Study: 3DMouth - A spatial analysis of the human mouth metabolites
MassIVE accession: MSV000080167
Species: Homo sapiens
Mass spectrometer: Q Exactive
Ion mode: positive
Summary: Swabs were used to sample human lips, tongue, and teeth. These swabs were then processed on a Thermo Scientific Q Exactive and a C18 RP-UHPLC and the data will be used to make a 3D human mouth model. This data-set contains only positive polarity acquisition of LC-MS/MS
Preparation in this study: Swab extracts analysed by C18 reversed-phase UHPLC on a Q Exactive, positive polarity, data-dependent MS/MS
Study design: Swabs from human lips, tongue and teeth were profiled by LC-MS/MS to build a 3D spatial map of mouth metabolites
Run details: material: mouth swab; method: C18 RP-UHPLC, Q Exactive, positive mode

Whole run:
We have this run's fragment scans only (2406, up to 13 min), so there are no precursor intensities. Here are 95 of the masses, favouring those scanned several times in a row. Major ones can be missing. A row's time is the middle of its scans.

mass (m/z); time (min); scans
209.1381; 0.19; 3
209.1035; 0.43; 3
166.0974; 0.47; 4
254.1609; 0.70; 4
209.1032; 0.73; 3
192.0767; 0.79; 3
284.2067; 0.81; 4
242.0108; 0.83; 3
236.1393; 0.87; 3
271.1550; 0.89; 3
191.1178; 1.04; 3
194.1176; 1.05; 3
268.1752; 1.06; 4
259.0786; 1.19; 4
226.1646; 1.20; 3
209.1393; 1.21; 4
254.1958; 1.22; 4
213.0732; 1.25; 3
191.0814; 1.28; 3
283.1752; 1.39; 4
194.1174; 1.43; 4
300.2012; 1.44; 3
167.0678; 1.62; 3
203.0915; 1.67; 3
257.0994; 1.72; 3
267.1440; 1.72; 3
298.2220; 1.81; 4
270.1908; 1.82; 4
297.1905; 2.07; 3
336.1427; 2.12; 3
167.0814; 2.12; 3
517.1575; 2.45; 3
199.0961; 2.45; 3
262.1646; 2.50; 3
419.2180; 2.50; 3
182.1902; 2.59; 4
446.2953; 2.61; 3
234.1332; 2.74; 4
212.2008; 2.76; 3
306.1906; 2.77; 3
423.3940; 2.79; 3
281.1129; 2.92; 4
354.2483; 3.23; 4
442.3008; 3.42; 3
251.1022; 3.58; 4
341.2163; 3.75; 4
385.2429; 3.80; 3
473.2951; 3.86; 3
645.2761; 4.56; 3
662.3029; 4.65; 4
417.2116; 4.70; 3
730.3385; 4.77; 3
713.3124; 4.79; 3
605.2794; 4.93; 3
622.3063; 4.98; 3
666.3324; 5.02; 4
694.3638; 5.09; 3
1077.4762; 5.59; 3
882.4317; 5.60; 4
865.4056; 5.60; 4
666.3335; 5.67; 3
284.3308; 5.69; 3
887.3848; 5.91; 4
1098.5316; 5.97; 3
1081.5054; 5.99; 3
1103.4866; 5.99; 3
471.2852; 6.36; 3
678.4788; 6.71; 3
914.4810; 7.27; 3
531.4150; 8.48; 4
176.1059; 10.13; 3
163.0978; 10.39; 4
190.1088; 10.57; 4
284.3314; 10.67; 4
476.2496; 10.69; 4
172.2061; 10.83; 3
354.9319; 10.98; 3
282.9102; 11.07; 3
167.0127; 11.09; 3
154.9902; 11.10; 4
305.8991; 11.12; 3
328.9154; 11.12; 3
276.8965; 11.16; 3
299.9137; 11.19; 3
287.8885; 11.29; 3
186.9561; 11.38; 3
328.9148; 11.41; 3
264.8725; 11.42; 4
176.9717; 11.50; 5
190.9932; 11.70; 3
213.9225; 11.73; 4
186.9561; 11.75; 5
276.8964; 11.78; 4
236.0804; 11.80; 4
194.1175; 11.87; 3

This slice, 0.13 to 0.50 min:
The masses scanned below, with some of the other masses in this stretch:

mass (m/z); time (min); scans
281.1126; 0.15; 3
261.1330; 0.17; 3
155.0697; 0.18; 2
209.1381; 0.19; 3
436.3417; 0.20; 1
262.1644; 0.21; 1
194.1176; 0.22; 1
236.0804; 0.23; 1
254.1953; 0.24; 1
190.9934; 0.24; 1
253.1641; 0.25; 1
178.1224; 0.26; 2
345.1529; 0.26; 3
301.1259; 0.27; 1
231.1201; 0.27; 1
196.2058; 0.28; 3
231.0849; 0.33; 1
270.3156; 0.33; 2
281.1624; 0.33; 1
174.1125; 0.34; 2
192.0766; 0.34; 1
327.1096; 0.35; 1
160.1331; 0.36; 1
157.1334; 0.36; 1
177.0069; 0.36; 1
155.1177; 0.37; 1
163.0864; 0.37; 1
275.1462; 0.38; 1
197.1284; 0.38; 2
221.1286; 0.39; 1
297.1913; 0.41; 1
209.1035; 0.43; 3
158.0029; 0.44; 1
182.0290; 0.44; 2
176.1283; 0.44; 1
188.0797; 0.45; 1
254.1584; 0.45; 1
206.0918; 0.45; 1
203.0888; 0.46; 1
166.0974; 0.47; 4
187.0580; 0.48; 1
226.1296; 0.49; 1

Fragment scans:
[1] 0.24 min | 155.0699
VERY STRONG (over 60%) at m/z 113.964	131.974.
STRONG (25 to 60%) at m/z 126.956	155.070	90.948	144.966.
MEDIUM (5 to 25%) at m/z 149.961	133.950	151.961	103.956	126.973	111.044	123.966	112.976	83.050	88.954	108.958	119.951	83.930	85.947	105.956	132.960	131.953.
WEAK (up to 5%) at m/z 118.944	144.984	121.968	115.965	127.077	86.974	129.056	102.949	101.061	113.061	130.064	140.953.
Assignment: Composition C8H11O3+; not identified further. Possibly formed in the source. Some main peaks are unassigned, so the spectrum may be mixed.

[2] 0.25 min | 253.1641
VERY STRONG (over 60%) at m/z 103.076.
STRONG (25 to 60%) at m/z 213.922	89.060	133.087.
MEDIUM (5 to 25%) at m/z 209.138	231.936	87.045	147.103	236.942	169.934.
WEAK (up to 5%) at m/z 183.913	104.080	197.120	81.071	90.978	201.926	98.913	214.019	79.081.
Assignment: Assigned ions: 209.138 C9H21O5+, 147.103 C7H15O3+, 103.076 C5H11O2+, 89.060 C4H9O2+, 87.045 C4H7O2+. [M+H]+ of C11H24O6; a weak lead is 2,5,8,11,14-Pentaoxahexadecan-16-ol, COCCOCCOCCOCCOCCO or something close to it. Confidence 0.65.
Structure candidates for C11H24O6 [M+H]+, most likely first: 0.39 2,5,8,11,14-Pentaoxahexadecan-16-ol, COCCOCCOCCOCCOCCO | 0.61 something else

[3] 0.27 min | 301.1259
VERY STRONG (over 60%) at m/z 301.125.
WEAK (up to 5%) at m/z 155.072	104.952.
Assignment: Ion formula probably C12H22NaO7+. A better scan would help confirm this. Confidence 0.77.

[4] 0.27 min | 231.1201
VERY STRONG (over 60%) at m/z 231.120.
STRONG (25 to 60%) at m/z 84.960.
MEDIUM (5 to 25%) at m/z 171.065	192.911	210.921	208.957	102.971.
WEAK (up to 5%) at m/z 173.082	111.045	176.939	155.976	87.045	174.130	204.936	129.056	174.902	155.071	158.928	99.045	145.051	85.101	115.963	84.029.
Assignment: Ion formula probably C9H20NaO5+. A better scan would help confirm this.

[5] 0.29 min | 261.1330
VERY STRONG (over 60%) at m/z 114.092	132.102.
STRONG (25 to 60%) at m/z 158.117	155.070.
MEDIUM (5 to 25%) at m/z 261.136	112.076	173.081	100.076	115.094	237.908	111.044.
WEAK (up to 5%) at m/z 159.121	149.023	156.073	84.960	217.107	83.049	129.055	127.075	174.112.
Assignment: Ion formula probably C12H21O6+. A better scan would help confirm this. Some main peaks are unassigned, so the spectrum may be mixed.

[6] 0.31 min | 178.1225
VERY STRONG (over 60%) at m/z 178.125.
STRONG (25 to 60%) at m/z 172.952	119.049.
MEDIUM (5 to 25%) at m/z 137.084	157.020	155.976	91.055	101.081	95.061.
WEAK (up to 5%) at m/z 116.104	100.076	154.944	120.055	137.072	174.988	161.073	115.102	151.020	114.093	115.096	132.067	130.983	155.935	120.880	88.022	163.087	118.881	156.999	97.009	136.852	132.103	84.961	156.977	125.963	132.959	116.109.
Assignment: Mass differences fit C3H9N to 119.049, C6H6 to 100.076. Composition C11H16NO+; not identified further. A better scan would help confirm this.

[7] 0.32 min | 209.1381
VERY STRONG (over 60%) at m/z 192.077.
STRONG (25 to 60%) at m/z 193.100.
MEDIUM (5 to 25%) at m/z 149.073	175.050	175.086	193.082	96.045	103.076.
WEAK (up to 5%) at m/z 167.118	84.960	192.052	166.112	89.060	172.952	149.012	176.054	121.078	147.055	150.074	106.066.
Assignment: Ion formula probably C9H21O5+. A better scan would help confirm this. Some main peaks are unassigned, so the spectrum may be mixed.

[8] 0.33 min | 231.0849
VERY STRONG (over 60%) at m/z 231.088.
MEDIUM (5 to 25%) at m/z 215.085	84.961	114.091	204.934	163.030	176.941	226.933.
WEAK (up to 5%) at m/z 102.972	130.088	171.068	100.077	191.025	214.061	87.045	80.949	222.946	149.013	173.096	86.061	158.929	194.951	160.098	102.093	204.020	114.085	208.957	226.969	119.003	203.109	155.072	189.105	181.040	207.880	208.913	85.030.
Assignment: By mass alone: 100.077 C5H10NO+, 87.045 C4H7O2+, 86.061 C4H8NO+.

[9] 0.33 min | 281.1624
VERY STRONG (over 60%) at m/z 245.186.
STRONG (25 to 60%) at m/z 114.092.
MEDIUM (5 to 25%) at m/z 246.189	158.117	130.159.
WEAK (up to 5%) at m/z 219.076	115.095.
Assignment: Mass differences fit HCl to 245.186. By mass alone: 130.159 C8H20N+.

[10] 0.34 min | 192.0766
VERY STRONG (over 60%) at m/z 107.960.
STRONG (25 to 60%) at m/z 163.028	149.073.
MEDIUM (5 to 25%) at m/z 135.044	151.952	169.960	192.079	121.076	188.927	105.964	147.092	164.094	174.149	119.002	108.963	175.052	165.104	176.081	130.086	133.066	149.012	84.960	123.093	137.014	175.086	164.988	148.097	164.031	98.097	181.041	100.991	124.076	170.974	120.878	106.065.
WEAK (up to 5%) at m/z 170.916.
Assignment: Composition C9H10N3O2+; not identified further. A better scan would help confirm this. Some main peaks are unassigned, so the spectrum may be mixed.

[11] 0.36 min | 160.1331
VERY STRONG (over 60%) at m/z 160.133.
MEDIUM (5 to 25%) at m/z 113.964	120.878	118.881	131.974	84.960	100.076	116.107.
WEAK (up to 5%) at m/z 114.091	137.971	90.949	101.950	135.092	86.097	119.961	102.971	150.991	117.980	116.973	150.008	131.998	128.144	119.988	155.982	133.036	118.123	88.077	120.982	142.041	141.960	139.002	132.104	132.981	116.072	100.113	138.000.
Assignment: Mass differences fit C2H6O to 114.091. Assigned ions: 116.107 C6H14NO+, 100.076 C5H10NO+. Composition C8H18NO2+; not identified further.

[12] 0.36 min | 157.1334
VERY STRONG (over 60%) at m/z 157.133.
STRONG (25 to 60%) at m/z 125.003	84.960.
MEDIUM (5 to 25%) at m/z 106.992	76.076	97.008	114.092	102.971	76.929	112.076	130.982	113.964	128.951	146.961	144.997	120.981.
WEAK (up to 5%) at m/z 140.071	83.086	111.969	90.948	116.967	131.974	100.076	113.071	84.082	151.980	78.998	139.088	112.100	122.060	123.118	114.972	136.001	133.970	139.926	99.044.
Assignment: Mass differences fit C2H7N to 112.076. Assigned product ions: 114.092 C6H12NO+, 76.076 C3H10NO+. Ion formula probably C8H17N2O+.

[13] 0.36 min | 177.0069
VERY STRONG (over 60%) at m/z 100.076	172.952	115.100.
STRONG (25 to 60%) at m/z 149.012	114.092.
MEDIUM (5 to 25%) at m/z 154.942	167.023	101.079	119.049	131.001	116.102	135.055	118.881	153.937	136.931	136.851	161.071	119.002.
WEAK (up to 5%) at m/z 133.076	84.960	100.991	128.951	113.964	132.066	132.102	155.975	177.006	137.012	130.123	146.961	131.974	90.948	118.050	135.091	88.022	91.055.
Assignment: Mass differences fit CO to 149.012, CH2O2 to 131.001.

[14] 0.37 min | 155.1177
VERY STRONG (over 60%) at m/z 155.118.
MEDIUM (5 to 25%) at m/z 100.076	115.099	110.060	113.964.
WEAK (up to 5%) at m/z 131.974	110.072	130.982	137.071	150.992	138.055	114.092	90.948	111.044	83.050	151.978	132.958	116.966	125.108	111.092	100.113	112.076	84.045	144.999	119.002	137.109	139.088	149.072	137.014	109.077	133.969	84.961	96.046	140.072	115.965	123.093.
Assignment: Mass differences fit C2H7N to 110.060. Assigned ions: 114.092 C6H12NO+, 110.060 C6H8NO+, 100.076 C5H10NO+. C8H15N2O+; most likely C8H14N2O as [M+H]+. No structure assigned. Confidence 0.85.

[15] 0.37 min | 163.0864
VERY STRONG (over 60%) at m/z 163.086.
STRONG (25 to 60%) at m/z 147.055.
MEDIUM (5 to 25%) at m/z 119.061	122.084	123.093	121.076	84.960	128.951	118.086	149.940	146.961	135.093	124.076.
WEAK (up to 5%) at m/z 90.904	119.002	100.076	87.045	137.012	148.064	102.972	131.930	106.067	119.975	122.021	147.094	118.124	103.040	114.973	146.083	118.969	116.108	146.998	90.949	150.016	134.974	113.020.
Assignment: Mass differences fit C2H2O to 121.076. Peaks explained: 147.055 C8H7N2O+, 121.076 C7H9N2+, 119.061 C7H7N2+. C9H11N2O+; most likely C9H10N2O as [M+H]+. No structure assigned. Confidence 0.86.

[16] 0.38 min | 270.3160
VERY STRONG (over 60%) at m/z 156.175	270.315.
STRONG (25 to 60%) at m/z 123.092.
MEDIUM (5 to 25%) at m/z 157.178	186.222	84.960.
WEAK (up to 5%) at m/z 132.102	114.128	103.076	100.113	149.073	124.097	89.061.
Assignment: Fragment formulas: 186.222 C12H28N+, 156.175 C10H22N+. Ion formula probably C18H40N+. Confidence 0.60.
Structure candidates for C18H40N [M]+, most likely first: 0.27 dihexyl(dipropyl)azanium, CCCCCC[N+](CCC)(CCC)CCCCCC | 0.73 something else

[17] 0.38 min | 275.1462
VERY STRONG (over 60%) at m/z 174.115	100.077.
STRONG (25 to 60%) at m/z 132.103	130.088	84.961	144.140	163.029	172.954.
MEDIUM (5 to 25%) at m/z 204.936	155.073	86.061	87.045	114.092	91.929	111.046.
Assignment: Unassigned.

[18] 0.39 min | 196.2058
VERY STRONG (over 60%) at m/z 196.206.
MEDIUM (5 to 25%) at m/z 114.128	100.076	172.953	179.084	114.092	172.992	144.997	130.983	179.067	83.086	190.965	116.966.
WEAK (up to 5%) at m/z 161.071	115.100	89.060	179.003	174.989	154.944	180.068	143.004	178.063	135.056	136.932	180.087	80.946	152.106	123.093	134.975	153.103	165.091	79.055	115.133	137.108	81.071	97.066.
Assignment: Composition C13H26N+; not identified further. A better scan would help confirm this.

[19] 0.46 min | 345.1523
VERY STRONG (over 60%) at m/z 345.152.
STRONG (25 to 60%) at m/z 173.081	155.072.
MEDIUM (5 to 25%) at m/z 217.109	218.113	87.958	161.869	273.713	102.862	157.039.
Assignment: Composition C14H26NaO8+; not identified further. Another ion of the same compound would help confirm this.

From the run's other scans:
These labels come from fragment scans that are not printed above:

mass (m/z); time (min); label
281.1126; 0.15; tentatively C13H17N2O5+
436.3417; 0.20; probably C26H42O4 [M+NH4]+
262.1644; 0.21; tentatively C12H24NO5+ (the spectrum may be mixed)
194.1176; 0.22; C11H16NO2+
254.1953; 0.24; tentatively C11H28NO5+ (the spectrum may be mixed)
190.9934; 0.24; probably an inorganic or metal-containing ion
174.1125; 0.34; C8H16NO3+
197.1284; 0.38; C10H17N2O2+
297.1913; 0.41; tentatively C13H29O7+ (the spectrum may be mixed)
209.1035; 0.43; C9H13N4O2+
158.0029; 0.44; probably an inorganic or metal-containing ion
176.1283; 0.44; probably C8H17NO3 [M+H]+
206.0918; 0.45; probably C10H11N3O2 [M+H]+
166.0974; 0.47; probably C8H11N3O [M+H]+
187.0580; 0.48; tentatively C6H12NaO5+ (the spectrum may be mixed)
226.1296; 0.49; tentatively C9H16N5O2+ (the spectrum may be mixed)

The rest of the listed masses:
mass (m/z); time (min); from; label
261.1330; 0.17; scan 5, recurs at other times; tentatively C12H21O6+ (the spectrum may be mixed) (perhaps background, or a peak's tail)
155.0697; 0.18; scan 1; probably C8H11O3+ (the spectrum may be mixed)
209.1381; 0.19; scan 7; tentatively C9H21O5+ (the spectrum may be mixed)
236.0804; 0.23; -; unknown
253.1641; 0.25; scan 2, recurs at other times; tentatively 2,5,8,11,14-Pentaoxahexadecan-16-ol or an isomer, C11H24O6 [M+H]+, usually a lab contaminant (perhaps background, or a peak's tail)
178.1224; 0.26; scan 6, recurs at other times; probably C11H16NO+ (perhaps background, or a peak's tail)
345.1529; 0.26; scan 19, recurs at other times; probably C14H26NaO8+ (perhaps background, or a peak's tail)
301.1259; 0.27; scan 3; tentatively C12H22NaO7+
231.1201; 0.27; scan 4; tentatively C9H20NaO5+
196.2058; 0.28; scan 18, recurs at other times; probably C13H26N+ (perhaps background, or a peak's tail)
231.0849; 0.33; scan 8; unknown
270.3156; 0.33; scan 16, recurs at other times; tentatively C18H40N+ (perhaps background, or a peak's tail)
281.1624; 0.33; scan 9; unknown
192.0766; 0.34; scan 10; probably C9H10N3O2+ (the spectrum may be mixed)
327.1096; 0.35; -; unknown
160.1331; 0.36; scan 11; probably C8H18NO2+
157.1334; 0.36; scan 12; tentatively C8H17N2O+
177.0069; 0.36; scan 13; unknown
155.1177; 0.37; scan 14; probably C8H14N2O [M+H]+
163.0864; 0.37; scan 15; probably C9H10N2O [M+H]+
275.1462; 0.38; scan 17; unknown
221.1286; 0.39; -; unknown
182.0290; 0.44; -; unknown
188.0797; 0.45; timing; probably [M+Na]+ of the molecule that gives 166.0974 (C8H11N3O)
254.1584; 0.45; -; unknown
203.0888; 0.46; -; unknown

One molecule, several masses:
- At 0.47 min, 2 masses probably come from one molecule, C8H11N3O: 166.0974 [M+H]+ and 188.0797 [M+Na]+.